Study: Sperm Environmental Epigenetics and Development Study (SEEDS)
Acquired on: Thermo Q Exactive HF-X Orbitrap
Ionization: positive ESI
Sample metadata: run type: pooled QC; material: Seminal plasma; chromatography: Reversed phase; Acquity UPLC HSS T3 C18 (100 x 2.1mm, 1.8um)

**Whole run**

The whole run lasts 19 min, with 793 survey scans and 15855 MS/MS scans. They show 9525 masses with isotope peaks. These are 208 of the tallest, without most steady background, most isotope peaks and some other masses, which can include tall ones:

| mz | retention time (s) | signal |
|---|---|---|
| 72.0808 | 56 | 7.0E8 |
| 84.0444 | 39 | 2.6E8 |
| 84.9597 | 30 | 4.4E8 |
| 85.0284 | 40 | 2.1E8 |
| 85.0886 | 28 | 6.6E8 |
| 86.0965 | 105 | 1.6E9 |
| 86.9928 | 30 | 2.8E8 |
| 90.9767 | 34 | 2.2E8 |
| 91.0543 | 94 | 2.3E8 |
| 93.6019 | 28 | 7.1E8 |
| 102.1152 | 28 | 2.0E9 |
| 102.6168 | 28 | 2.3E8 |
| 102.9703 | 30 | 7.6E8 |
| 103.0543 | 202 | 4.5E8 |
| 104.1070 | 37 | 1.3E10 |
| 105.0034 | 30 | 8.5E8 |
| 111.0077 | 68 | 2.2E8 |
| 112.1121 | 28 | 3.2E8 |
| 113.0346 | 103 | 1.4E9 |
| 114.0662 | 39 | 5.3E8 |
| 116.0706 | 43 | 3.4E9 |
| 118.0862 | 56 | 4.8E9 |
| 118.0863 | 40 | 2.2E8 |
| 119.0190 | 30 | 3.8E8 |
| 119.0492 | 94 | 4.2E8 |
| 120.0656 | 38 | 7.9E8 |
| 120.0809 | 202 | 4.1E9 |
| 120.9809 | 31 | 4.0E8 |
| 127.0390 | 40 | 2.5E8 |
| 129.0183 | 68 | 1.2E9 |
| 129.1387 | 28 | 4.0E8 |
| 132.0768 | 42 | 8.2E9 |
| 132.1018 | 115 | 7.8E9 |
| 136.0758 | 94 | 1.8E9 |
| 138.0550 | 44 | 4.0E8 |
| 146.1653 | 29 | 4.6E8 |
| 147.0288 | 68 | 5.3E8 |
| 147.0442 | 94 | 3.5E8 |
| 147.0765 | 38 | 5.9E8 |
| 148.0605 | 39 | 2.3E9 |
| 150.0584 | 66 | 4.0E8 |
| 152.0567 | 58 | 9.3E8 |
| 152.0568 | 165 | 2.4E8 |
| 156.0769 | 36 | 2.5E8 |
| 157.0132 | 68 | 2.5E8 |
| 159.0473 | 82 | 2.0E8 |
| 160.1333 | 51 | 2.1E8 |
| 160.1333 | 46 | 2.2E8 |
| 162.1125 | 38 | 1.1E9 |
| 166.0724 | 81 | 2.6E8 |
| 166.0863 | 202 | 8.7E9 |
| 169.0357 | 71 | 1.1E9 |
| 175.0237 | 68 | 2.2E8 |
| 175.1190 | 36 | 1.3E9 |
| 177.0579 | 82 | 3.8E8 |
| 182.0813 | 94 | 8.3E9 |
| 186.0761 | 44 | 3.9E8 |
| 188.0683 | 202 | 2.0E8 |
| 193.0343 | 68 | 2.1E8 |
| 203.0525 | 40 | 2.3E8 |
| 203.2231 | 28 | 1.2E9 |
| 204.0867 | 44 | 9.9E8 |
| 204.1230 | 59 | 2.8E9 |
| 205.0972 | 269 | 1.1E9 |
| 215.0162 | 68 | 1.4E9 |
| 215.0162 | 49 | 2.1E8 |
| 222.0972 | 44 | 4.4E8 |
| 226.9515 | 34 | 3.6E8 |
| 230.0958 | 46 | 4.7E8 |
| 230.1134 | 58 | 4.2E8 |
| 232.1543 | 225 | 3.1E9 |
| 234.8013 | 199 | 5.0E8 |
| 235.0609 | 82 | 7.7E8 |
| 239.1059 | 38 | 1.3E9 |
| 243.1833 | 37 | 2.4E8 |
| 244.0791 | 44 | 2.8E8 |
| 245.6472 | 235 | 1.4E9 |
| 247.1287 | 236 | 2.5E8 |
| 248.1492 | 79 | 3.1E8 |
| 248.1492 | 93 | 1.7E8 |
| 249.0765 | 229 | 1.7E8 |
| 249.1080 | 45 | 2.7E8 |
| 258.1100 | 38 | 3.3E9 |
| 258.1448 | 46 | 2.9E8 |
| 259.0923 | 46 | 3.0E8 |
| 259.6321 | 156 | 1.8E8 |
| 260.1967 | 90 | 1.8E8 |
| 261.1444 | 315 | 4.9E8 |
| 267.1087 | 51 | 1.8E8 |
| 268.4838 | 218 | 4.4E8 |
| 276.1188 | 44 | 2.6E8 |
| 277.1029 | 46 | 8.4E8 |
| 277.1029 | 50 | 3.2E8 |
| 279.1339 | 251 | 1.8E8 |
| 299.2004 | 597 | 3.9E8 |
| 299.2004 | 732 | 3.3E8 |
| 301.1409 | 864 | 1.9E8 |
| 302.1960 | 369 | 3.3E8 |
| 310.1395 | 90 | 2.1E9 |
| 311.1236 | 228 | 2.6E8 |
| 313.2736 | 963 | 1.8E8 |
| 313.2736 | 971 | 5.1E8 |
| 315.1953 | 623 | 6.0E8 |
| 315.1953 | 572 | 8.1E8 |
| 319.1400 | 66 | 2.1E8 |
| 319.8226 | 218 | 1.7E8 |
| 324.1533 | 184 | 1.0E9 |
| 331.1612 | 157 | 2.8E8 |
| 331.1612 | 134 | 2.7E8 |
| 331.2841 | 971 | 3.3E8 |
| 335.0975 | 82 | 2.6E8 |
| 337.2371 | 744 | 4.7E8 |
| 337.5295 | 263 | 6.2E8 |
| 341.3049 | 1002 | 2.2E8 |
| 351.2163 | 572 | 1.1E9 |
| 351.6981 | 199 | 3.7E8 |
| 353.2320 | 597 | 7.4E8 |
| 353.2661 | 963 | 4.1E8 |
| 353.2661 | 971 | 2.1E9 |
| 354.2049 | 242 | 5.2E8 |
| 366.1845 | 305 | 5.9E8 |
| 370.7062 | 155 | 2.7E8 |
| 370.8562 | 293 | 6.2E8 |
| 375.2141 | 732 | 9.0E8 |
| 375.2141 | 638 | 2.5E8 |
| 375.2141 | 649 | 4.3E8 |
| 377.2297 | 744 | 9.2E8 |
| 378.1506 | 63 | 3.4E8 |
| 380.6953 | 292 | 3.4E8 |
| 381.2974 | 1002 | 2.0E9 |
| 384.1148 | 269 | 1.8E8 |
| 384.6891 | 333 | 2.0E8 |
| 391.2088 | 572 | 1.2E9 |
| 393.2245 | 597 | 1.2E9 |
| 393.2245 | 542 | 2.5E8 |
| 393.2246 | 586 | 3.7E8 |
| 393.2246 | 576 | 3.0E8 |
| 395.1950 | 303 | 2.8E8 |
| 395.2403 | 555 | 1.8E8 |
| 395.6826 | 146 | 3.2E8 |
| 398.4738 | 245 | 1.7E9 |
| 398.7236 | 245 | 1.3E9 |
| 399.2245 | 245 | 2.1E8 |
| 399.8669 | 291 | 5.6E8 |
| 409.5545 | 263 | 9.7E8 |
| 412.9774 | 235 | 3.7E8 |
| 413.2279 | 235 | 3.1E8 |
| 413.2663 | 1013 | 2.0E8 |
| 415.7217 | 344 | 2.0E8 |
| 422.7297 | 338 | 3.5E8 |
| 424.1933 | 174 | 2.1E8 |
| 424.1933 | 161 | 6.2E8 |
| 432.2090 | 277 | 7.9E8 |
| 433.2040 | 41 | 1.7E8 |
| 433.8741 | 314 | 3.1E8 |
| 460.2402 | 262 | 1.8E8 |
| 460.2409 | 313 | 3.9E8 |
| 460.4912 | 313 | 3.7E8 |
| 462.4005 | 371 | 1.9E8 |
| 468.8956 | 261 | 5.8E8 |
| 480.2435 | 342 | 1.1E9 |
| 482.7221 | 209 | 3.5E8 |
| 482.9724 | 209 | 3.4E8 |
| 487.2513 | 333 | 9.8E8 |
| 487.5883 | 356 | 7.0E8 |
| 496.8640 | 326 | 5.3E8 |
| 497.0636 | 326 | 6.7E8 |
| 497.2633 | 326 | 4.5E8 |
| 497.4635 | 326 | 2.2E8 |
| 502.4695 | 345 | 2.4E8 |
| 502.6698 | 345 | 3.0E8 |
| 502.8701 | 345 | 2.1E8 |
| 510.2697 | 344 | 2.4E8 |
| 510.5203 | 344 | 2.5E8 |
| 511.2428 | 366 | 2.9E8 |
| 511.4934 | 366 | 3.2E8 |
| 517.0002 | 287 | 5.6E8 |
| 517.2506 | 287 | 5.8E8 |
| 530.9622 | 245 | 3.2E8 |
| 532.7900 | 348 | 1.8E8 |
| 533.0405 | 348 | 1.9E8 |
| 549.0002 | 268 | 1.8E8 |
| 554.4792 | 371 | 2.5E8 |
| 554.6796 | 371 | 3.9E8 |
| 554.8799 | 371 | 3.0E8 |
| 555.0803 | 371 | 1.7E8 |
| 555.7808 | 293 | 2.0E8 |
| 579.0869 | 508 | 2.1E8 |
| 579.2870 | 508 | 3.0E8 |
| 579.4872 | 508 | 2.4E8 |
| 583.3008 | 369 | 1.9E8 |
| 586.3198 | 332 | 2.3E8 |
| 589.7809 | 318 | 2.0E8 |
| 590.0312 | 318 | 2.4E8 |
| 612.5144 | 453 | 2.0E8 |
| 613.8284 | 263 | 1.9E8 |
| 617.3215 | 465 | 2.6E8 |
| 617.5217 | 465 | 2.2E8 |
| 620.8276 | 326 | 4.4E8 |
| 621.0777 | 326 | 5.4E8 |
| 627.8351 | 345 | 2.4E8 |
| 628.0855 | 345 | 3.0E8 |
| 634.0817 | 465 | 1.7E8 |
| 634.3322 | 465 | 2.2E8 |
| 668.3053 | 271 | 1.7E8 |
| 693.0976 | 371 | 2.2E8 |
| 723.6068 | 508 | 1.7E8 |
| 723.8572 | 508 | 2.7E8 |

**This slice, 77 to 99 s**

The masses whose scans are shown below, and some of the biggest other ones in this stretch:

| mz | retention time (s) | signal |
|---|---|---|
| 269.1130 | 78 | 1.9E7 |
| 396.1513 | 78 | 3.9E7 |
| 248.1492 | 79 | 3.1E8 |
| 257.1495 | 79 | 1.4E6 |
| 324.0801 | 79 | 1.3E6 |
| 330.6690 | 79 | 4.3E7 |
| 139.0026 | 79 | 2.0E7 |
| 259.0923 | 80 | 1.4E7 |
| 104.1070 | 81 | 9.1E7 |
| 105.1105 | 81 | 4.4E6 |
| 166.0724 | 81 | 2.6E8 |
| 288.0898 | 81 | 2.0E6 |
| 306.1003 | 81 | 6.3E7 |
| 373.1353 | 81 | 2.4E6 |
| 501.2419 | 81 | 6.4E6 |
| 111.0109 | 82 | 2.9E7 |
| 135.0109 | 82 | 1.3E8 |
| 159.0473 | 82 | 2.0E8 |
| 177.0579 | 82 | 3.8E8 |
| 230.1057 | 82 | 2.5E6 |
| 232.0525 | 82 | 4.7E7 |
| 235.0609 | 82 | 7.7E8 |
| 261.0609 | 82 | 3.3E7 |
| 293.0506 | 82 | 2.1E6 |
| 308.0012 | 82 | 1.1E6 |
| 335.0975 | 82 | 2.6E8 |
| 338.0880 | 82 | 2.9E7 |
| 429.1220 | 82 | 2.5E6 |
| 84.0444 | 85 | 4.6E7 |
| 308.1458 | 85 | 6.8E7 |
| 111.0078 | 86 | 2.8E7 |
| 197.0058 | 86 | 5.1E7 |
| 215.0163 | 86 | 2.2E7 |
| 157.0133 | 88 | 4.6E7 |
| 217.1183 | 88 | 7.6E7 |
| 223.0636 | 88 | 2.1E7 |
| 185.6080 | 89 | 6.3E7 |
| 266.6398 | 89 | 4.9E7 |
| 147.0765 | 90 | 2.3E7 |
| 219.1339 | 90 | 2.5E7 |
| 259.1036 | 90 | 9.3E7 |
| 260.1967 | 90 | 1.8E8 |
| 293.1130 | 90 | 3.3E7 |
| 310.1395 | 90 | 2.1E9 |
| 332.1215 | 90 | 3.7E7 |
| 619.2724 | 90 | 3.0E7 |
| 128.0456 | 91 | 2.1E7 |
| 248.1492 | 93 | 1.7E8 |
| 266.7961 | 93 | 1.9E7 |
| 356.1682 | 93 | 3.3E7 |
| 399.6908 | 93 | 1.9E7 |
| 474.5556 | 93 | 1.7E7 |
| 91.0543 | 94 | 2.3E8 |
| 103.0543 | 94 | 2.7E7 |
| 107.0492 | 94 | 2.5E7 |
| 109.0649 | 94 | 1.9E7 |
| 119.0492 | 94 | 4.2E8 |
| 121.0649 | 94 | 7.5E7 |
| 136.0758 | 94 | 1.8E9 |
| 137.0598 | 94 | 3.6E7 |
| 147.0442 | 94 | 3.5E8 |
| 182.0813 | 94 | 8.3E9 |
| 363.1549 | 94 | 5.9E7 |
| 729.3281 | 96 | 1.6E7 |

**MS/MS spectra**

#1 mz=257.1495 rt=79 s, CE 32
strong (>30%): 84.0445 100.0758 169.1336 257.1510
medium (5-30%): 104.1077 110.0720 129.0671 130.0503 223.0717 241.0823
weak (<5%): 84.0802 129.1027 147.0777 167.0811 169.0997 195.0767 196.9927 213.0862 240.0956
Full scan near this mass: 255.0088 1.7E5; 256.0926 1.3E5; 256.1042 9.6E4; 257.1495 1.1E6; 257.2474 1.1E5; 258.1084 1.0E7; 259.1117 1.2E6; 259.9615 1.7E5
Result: Tentative composition C12H21N2O4+. The call may need more than this one scan.
Peaks: m/z 84.0445 C4H6NO+; m/z 100.0758 C5H10NO+; m/z 104.1077 C5H14NO+; m/z 130.0503 C5H8NO3+; m/z 169.1336 C9H17N2O+ loss of C3H4O3; m/z 257.1510 C12H21N2O4+ precursor

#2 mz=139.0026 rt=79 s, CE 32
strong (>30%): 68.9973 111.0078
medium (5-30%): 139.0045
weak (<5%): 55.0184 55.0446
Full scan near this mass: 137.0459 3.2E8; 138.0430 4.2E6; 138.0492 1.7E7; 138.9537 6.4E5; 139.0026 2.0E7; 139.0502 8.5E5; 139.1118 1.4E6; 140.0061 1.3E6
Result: Composition C6H3O4+; not identified further.
Ranked candidates for C6H4O5 [M+H-H2O]+: 0.05 2-hydroxy-6-oxopyran-4-carboxylic acid, O=C(O)c1cc(O)oc(=O)c1; 0.05 4-hydroxy-6-oxopyran-3-carboxylic acid, O=C(O)c1coc(=O)cc1O; 0.04 4-hydroxy-6-oxopyran-2-carboxylic acid, O=C(O)c1cc(O)cc(=O)o1; 0.86 something else
Peaks: m/z 55.0184 C3H3O+ loss of C3O3; m/z 68.9973 C3HO2+ loss of C3H2O2; m/z 111.0078 C5H3O3+ loss of CO

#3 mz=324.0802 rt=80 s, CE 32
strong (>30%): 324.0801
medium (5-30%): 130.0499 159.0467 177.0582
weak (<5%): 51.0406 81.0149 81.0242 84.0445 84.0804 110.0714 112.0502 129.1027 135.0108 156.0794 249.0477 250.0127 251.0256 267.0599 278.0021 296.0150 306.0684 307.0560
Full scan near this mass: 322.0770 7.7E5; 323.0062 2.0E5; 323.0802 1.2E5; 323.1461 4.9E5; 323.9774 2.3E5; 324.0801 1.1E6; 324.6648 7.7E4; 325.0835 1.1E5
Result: Composition C11H15N3NaO7+; not identified further. Another ion of the same compound would help confirm this.

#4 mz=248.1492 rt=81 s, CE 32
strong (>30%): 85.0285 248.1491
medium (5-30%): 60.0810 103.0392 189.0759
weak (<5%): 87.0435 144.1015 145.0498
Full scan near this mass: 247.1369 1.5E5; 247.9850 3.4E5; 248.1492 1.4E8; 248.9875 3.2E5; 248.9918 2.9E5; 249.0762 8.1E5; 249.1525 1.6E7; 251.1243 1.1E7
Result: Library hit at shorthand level: CAR 4:0;O | C11H21NO5 | [M+H]+. The places of the oxygens and of any double bond are not determined.
Peaks: m/z 60.0810 C3H10N+; m/z 85.0285 C4H5O2+; m/z 103.0392 C4H7O3+; m/z 144.1015 C7H14NO2+; m/z 189.0759 C8H13O5+ loss of C3H9N; m/z 248.1491 C11H22NO5+ precursor

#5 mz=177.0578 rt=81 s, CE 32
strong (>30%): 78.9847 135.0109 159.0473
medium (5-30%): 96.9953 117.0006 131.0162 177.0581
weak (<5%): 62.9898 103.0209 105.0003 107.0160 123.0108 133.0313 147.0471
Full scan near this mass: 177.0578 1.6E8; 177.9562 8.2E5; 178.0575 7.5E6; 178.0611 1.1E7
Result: Tentative composition C7H13O3S+.
Peaks: m/z 78.9847 CH3O2S+ loss of C6H10O; m/z 96.9953 CH5O3S+ loss of C6H8; m/z 117.0006 C4H5O2S+ loss of C3H8O; m/z 131.0162 C5H7O2S+ loss of C2H6O; m/z 133.0313 C5H9O2S+ loss of C2H4O; m/z 135.0109 C4H7O3S+ loss of C3H6; m/z 159.0473 C7H11O2S+ loss of H2O; m/z 177.0581 C7H13O3S+ precursor

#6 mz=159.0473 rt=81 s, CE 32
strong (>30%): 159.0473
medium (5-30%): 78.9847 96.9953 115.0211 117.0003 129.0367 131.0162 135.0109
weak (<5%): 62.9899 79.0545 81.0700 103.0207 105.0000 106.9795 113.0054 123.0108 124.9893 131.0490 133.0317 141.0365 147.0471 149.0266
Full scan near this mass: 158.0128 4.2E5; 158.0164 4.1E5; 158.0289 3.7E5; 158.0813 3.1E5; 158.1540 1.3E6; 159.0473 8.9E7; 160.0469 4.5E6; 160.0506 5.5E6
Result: Elutes with scan 5, whose fragments include this mass, so it may be a piece broken off in the ion source. From this scan alone: Tentative composition C7H11O2S+. Another ion of the same compound would help confirm this.
Peaks: m/z 62.9899 CH3OS+ loss of C6H8O; m/z 78.9847 CH3O2S+ loss of C6H8; m/z 79.0545 C6H7+ loss of CH4O2S; m/z 81.0700 C6H9+ loss of CH2O2S; m/z 103.0207 C4H7OS+ loss of C3H4O; m/z 105.0000 C3H5O2S+ loss of C4H6; m/z 113.0054 C5H5OS+ loss of C2H6O; m/z 115.0211 C5H7OS+ loss of C2H4O; m/z 117.0003 C4H5O2S+ loss of C3H6; m/z 129.0367 C6H9OS+ loss of CH2O; m/z 131.0162 C5H7O2S+ loss of C2H4; m/z 133.0317 C5H9O2S+ loss of C2H2; m/z 141.0365 C7H9OS+ loss of H2O; m/z 159.0473 C7H11O2S+ precursor

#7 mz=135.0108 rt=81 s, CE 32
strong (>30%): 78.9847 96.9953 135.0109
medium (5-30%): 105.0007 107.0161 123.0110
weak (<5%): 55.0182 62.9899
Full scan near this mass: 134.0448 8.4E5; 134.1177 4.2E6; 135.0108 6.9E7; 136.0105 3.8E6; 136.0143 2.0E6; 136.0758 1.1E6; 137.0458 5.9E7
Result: Comes out with scan 5, which has this ion among its fragments, so it may be a piece broken off in the ion source. Going by this scan only: Tentative composition C4H7O3S+.
Peaks: m/z 62.9899 CH3OS+ loss of C3H4O2; m/z 78.9847 CH3O2S+ loss of C3H4O; m/z 96.9953 CH5O3S+ loss of C3H2; m/z 105.0007 C3H5O2S+ loss of CH2O; m/z 107.0161 C3H7O2S+ loss of CO; m/z 135.0109 C4H7O3S+ precursor

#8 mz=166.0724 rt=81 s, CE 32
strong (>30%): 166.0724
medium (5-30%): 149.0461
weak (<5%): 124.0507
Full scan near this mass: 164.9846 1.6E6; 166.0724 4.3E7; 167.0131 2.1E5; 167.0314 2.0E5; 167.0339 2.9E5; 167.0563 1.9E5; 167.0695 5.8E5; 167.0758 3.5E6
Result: Likely formula C6H7N5O ([M+H]+, ion C6H8N5O+).
Ranked candidates for C6H7N5O [M+H]+: 0.36 7-MeG, Cn1cnc2nc(N)nc(O)c21; 0.12 9-Methylguanine, Cn1cnc2c(O)nc(N)nc21; 0.52 something else
Peaks: m/z 124.0507 C5H6N3O+ loss of CH2N2; m/z 149.0461 C6H5N4O+ loss of NH3; m/z 166.0724 C6H8N5O+ precursor

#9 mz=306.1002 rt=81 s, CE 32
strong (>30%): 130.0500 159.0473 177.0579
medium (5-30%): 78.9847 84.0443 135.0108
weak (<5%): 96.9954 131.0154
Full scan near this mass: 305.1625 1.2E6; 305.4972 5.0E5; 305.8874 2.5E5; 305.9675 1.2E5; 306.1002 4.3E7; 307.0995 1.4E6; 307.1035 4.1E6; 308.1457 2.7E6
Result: Mass differences fit C5H7NO3 to 177.0579. Formula candidates: C12H20NO6S+, score 0.88. The first would be C12H19NO6S as [M+H]+. Assuming C12H20NO6S+: assigned ions: 177.0579 C7H13O3S+, 159.0473 C7H11O2S+, 135.0108 C4H7O3S+, 130.0500 C5H8NO3+, 84.0443 C4H6NO+, 78.9847 CH3O2S+. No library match.

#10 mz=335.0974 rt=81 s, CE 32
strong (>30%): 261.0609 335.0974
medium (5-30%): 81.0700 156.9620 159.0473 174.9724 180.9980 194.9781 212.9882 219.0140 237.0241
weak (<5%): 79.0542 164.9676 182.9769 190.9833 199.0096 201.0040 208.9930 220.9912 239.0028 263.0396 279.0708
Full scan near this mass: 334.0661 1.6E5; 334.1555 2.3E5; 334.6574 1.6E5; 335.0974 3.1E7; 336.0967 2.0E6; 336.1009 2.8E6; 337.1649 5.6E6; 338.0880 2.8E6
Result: Formula only (level 4): ion C13H19O10+; adduct uncertain.
Peaks: m/z 79.0542 C6H7+; m/z 81.0700 C6H9+; m/z 180.9980 C4H5O8+; m/z 201.0040 C7H5O7+; m/z 208.9930 C5H5O9+; m/z 219.0140 C7H7O8+; m/z 237.0241 C7H9O9+ loss of C6H10O; m/z 261.0609 C10H13O8+ loss of C3H6O2; m/z 279.0708 C10H15O9+ loss of C3H4O; m/z 335.0974 C13H19O10+ precursor

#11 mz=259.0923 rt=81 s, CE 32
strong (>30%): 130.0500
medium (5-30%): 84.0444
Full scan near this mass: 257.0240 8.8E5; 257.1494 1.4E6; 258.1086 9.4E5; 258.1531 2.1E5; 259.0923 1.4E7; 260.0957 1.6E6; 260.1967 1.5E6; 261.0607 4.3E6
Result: Composition C10H15N2O6+; not identified further.
Peaks: m/z 84.0444 C4H6NO+; m/z 130.0500 C5H8NO3+

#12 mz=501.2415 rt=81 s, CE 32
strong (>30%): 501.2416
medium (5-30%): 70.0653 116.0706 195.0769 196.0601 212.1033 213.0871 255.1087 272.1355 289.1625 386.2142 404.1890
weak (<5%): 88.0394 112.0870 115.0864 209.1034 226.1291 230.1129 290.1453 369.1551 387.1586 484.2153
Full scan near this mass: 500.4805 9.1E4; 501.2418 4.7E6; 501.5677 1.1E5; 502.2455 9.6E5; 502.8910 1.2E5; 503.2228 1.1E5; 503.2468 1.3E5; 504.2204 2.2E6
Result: Likely formula C19H32N8O8 ([M+H]+, ion C19H33N8O8+). Class: Polypeptides.
Ranked candidates for C19H32N8O8 [M+H]+: 0.21 N=C(N)NCCCC(NC(=O)C(N)CC(=O)O)C(=O)NC(CC(N)=O)C(=O)N1CCCC1C(=O)O (in silico); 0.79 something else
Peaks: m/z 70.0653 C4H8N+; m/z 88.0394 C3H6NO2+; m/z 112.0870 C5H10N3+; m/z 115.0864 C5H11N2O+; m/z 116.0706 C5H10NO2+; m/z 195.0769 C9H11N2O3+; m/z 196.0601 C9H10NO4+; m/z 209.1034 C9H13N4O2+; m/z 212.1033 C9H14N3O3+; m/z 213.0871 C9H13N2O4+; m/z 230.1129 C9H16N3O4+; m/z 255.1087 C10H15N4O4+; m/z 272.1355 C10H18N5O4+; m/z 289.1625 C10H21N6O4+; m/z 290.1453 C10H20N5O5+; m/z 386.2142 C15H28N7O5+; m/z 404.1890 C14H26N7O7+ loss of C5H7NO; m/z 484.2153 C19H30N7O8+ loss of NH3; m/z 501.2416 C19H33N8O8+ precursor

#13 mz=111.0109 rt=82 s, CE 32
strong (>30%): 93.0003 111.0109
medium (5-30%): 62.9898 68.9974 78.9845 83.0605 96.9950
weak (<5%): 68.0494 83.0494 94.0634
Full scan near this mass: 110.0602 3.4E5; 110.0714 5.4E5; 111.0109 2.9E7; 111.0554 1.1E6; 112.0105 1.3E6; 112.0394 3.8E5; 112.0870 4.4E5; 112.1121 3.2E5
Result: Likely formula C2H6O3S ([M+H]+, ion C2H7O3S+).
Peaks: m/z 62.9898 CH3OS+ loss of CH4O2; m/z 78.9845 CH3O2S+ loss of CH4O; m/z 93.0003 C2H5O2S+ loss of H2O; m/z 96.9950 CH5O3S+ loss of CH2; m/z 111.0109 C2H7O3S+ precursor

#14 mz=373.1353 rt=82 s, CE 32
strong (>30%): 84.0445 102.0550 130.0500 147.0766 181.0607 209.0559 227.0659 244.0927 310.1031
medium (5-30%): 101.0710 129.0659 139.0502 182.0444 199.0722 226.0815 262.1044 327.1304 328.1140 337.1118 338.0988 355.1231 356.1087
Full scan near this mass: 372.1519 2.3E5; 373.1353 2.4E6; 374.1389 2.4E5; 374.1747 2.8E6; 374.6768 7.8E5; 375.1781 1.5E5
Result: Likely formula C14H20N4O8 ([M+H]+, ion C14H21N4O8+).
Ranked candidates: 0.08 NC(=O)CCC(NC(=O)C(CC(=O)O)NC(=O)C1CCC(=O)N1)C(=O)O as [M+H]+ (in silico); 0.06 Glu-Asp-Gln, NC(=O)CCC(NC(=O)C(CC(=O)O)NC(=O)C(N)CCC(=O)O)C(=O)O as [M+H-H2O]+; 0.86 something else
Peaks: m/z 84.0445 C4H6NO+; m/z 101.0710 C4H9N2O+; m/z 102.0550 C4H8NO2+; m/z 129.0659 C5H9N2O2+; m/z 130.0500 C5H8NO3+; m/z 139.0502 C6H7N2O2+; m/z 147.0766 C5H11N2O3+; m/z 181.0607 C8H9N2O3+; m/z 182.0444 C8H8NO4+; m/z 199.0722 C8H11N2O4+; m/z 209.0559 C9H9N2O4+; m/z 226.0815 C9H12N3O4+; m/z 227.0659 C9H11N2O5+; m/z 244.0927 C9H14N3O5+; m/z 262.1044 C9H16N3O6+; m/z 310.1031 C13H16N3O6+ loss of CH5NO2; m/z 327.1304 C13H19N4O6+ loss of CH2O2; m/z 328.1140 C13H18N3O7+ loss of CH3NO; m/z 338.0988 C14H16N3O7+ loss of H2O + NH3; m/z 356.1087 C14H18N3O8+ loss of NH3

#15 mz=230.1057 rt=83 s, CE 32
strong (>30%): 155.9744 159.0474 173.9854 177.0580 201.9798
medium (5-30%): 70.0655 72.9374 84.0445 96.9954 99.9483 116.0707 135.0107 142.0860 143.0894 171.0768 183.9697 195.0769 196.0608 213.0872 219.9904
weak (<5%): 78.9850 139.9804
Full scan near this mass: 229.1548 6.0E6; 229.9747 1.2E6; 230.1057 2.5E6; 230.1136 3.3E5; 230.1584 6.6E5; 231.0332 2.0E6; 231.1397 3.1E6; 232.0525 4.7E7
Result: Low-mass fragments fit 84.0445 C4H6NO+, 70.0655 C4H8N+. No formula scored well. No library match.

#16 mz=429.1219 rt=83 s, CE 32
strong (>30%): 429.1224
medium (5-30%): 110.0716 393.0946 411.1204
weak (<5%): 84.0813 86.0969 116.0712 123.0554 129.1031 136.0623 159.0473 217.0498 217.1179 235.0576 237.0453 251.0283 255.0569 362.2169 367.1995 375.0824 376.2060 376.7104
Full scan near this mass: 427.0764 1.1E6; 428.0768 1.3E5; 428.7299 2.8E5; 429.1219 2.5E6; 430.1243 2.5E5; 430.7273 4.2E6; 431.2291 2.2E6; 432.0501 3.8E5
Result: Low-mass fragments fit 136.0623 C5H6N5+, 123.0554 C6H7N2O+, 110.0716 C5H8N3+, 86.0969 C5H12N+, 84.0813 C5H10N+. No formula scored well. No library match.

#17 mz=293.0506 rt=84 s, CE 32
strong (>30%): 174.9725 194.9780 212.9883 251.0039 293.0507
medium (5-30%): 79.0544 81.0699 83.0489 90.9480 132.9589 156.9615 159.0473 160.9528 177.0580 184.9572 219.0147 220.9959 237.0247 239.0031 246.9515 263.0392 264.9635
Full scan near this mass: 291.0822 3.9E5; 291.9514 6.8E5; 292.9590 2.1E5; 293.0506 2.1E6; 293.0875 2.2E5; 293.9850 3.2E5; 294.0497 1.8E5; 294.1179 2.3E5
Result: [2M+H]+ of C5H6O5; best candidate, uncertain: Acetonedicarboxylic acid, O=C(O)CC(=O)CC(=O)O. Another ion of the same compound would help confirm this.
Peaks: m/z 79.0544 C6H7+; m/z 81.0699 C6H9+; m/z 83.0489 C5H7O+; m/z 219.0147 C7H7O8+ loss of C3H6O2; m/z 237.0247 C7H9O9+ loss of C3H4O; m/z 239.0031 C6H7O10+ loss of C4H6; m/z 251.0039 C7H7O10+ loss of C3H6; m/z 263.0392 C9H11O9+ loss of CH2O; m/z 293.0507 C10H13O10+ precursor

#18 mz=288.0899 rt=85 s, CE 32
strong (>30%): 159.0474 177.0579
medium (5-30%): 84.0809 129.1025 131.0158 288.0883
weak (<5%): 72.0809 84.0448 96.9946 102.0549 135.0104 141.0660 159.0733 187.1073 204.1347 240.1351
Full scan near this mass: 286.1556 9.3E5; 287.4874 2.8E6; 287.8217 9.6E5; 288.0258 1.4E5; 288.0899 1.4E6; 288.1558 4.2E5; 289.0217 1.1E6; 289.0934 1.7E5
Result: Mass differences fit C5H7NO3 to 159.0474. Low-mass fragments fit 84.0809 C5H10N+. Formula candidates: C12H18NO5S+, score 0.44. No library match. The spectrum may be mixed.

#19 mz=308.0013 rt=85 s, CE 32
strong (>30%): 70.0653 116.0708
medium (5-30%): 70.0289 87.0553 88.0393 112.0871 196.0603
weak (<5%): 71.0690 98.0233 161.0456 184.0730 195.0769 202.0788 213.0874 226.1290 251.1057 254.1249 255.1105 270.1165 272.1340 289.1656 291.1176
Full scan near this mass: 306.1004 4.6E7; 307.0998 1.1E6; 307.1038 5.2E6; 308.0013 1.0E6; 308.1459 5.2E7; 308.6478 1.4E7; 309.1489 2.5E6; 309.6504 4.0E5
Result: Low-mass fragments fit 88.0393 C3H6NO2+, 87.0553 C3H7N2O+, 70.0653 C4H8N+, 70.0289 C3H4NO+. No formula scored well. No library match. The spectrum may be mixed.

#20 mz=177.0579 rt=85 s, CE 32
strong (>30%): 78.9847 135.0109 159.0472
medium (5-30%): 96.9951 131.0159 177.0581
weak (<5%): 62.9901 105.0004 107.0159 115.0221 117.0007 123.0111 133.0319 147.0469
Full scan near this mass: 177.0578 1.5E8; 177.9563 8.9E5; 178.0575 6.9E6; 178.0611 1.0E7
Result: Tentative composition C7H13O3S+.
Peaks: m/z 78.9847 CH3O2S+ loss of C6H10O; m/z 96.9951 CH5O3S+ loss of C6H8; m/z 105.0004 C3H5O2S+ loss of C4H8O; m/z 117.0007 C4H5O2S+ loss of C3H8O; m/z 131.0159 C5H7O2S+ loss of C2H6O; m/z 135.0109 C4H7O3S+ loss of C3H6; m/z 159.0472 C7H11O2S+ loss of H2O; m/z 177.0581 C7H13O3S+ precursor

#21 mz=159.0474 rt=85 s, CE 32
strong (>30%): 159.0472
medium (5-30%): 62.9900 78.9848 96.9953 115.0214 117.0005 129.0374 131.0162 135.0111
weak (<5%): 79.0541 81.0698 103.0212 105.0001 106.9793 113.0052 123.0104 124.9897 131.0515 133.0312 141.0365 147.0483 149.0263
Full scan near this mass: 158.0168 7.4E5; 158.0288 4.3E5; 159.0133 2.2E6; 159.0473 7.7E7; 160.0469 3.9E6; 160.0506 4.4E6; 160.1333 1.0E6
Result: Comes out with scan 5, which has this ion among its fragments, so it may be a piece formed before the scan. Without that clue: Tentative composition C7H11O2S+. Another ion of the same compound would help confirm this.
Peaks: m/z 62.9900 CH3OS+ loss of C6H8O; m/z 78.9848 CH3O2S+ loss of C6H8; m/z 79.0541 C6H7+ loss of CH4O2S; m/z 81.0698 C6H9+ loss of CH2O2S; m/z 103.0212 C4H7OS+ loss of C3H4O; m/z 105.0001 C3H5O2S+ loss of C4H6; m/z 113.0052 C5H5OS+ loss of C2H6O; m/z 115.0214 C5H7OS+ loss of C2H4O; m/z 117.0005 C4H5O2S+ loss of C3H6; m/z 129.0374 C6H9OS+ loss of CH2O; m/z 131.0162 C5H7O2S+ loss of C2H4; m/z 133.0312 C5H9O2S+ loss of C2H2; m/z 141.0365 C7H9OS+ loss of H2O; m/z 159.0472 C7H11O2S+ precursor

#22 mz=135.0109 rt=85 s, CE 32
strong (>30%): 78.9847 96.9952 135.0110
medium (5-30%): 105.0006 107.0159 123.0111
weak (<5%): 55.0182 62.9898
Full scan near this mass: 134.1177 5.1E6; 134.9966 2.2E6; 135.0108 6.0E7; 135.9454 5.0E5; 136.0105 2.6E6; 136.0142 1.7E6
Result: Appears at about the same time as scan 5, which has this ion among its fragments, so it may be a piece formed before the scan. From this scan alone: Tentative composition C4H7O3S+.
Peaks: m/z 62.9898 CH3OS+ loss of C3H4O2; m/z 78.9847 CH3O2S+ loss of C3H4O; m/z 96.9952 CH5O3S+ loss of C3H2; m/z 105.0006 C3H5O2S+ loss of CH2O; m/z 107.0159 C3H7O2S+ loss of CO; m/z 135.0110 C4H7O3S+ precursor

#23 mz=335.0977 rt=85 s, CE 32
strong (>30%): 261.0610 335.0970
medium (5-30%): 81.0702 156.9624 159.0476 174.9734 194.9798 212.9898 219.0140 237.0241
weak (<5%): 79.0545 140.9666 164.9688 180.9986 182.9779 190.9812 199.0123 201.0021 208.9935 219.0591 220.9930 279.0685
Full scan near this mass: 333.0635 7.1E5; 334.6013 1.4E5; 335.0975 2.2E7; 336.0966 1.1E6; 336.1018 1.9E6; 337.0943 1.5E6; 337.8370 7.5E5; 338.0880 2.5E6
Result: Low-mass fragments fit 81.0702 C6H9+. Formula candidates: C10H21N2NaO7P+, score 0.35. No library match.

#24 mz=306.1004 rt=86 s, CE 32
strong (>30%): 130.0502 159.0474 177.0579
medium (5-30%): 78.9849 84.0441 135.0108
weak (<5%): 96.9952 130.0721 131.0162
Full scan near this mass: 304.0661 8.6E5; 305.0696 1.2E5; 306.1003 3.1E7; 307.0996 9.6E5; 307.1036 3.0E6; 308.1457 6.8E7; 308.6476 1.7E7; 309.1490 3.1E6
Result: Mass differences fit C5H7NO3 to 177.0579. Formula candidates: C12H20NO6S+, score 0.73. Assuming C12H20NO6S+: fragments: 177.0579 C7H13O3S+, 159.0474 C7H11O2S+, 135.0108 C4H7O3S+, 130.0502 C5H8NO3+, 84.0441 C4H6NO+, 78.9849 CH3O2S+. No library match.

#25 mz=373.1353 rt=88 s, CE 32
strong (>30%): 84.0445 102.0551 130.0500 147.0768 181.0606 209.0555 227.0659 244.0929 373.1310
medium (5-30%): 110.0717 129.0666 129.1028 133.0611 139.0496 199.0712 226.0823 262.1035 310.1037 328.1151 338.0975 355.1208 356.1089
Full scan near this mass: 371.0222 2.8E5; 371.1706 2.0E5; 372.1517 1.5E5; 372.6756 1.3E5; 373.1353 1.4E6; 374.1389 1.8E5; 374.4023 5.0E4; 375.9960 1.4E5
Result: Likely formula C14H20N4O8 ([M+H]+, ion C14H21N4O8+).
Ranked candidates: 0.08 NC(=O)CCC(NC(=O)C(CC(=O)O)NC(=O)C1CCC(=O)N1)C(=O)O as [M+H]+ (in silico); 0.06 Glu-Asp-Gln, NC(=O)CCC(NC(=O)C(CC(=O)O)NC(=O)C(N)CCC(=O)O)C(=O)O as [M+H-H2O]+; 0.86 something else
Peaks: m/z 84.0445 C4H6NO+; m/z 102.0551 C4H8NO2+; m/z 110.0717 C5H8N3+; m/z 129.0666 C5H9N2O2+; m/z 129.1028 C6H13N2O+; m/z 130.0500 C5H8NO3+; m/z 133.0611 C4H9N2O3+; m/z 139.0496 C6H7N2O2+; m/z 147.0768 C5H11N2O3+; m/z 181.0606 C8H9N2O3+; m/z 199.0712 C8H11N2O4+; m/z 209.0555 C9H9N2O4+; m/z 226.0823 C9H12N3O4+; m/z 227.0659 C9H11N2O5+; m/z 244.0929 C9H14N3O5+; m/z 262.1035 C9H16N3O6+; m/z 310.1037 C13H16N3O6+ loss of CH5NO2; m/z 328.1151 C13H18N3O7+ loss of CH3NO; m/z 338.0975 C14H16N3O7+ loss of H2O + NH3; m/z 356.1089 C14H18N3O8+ loss of NH3

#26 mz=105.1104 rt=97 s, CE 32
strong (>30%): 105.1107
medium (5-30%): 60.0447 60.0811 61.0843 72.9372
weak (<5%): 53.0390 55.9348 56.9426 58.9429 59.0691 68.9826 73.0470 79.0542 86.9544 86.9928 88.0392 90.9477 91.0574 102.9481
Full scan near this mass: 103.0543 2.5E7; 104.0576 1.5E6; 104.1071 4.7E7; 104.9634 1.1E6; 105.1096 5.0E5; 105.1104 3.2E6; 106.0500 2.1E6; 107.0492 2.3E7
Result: Mass differences fit C2H6O to 59.0691. No formula scored well. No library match.

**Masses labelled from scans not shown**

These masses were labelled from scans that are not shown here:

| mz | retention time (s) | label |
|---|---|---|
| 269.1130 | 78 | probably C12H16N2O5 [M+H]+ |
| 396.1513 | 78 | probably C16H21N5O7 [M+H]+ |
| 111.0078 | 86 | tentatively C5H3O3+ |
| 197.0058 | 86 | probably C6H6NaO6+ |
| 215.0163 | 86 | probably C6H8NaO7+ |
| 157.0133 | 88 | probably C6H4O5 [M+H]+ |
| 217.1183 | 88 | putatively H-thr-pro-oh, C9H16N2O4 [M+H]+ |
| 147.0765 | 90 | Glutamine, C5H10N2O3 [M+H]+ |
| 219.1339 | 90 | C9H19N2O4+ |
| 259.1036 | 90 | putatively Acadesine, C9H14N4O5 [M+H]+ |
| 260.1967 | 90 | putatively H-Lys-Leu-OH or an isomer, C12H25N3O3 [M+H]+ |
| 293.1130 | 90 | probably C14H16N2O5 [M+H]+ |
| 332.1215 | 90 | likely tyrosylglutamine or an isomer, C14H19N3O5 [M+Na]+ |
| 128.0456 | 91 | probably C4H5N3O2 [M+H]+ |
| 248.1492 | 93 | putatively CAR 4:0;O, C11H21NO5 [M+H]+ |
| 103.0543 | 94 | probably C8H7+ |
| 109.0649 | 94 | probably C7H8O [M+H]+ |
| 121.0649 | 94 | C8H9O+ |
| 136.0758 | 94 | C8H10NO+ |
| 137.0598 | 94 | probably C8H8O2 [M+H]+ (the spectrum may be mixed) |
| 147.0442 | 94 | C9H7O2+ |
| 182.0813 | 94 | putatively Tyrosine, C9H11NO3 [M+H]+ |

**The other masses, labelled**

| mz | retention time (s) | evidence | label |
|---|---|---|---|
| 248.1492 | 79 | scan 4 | putatively CAR 4:0;O, C11H21NO5 [M+H]+ |
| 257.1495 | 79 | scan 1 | tentatively C12H21N2O4+ |
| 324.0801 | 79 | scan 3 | probably C11H15N3NaO7+ |
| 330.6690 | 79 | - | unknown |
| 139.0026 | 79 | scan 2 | C6H3O4+ |
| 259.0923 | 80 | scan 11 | C10H15N2O6+ |
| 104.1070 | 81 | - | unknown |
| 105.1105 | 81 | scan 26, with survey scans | probably an isotope peak of 104.1070 |
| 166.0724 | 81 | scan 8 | probably C6H7N5O [M+H]+ |
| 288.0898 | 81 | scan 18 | unknown |
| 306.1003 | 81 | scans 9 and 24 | unknown |
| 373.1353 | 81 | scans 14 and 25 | probably C14H20N4O8 [M+H]+ |
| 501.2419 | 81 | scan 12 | probably C19H32N8O8 [M+H]+ |
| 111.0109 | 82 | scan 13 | probably C2H6O3S [M+H]+ |
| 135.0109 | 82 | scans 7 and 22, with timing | C4H7O3S+, probably an in-source fragment of the molecule that gives 177.0579 (tentatively C7H13O3S+) |
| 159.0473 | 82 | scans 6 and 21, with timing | C7H11O2S+, probably an in-source fragment of the molecule that gives 177.0579 (tentatively C7H13O3S+) |
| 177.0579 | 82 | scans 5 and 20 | tentatively C7H13O3S+ |
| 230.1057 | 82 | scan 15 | unknown |
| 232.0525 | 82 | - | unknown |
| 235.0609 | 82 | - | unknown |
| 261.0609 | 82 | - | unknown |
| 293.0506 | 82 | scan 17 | tentatively Acetonedicarboxylic acid, C5H6O5 [2M+H]+ |
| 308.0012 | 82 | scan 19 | unknown |
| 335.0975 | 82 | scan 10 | C13H19O10+ |
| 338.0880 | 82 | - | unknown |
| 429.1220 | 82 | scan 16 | unknown |
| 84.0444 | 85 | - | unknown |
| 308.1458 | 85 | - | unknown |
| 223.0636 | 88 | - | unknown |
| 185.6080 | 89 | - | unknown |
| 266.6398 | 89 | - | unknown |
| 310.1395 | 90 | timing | probably [M+H]+ of the molecule that gives 332.1215 (likely tyrosylglutamine or an isomer) |
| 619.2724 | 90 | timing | probably [2M+H]+ of the molecule that gives 332.1215 (likely tyrosylglutamine or an isomer) |
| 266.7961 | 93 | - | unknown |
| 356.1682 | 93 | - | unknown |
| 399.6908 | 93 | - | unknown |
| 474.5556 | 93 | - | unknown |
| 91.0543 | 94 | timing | probably [M+H-H2O]+ of the molecule that gives 109.0649 (C7H8O) |
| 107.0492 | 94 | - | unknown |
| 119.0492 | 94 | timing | probably [M+H-H2O]+ of the molecule that gives 137.0598 (C8H8O2) |
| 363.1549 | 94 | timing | probably [2M+H]+ of the molecule that gives 182.0813 (putatively Tyrosine) |
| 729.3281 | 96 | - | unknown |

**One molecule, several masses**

- At 90 s, 3 masses probably come from one molecule, likely tyrosylglutamine or an isomer (C14H19N3O5): 332.1215 [M+Na]+, 310.1395 [M+H]+ and 619.2724 [2M+H]+.
- At 94 s, 2 masses probably come from one molecule, putatively Tyrosine (C9H11NO3): 182.0813 [M+H]+ and 363.1549 [2M+H]+.
- At 94 s, 2 masses probably come from one molecule, C8H8O2: 137.0598 [M+H]+ and 119.0492 [M+H-H2O]+.
- At 94 s, 2 masses probably come from one molecule, C7H8O: 109.0649 [M+H]+ and 91.0543 [M+H-H2O]+.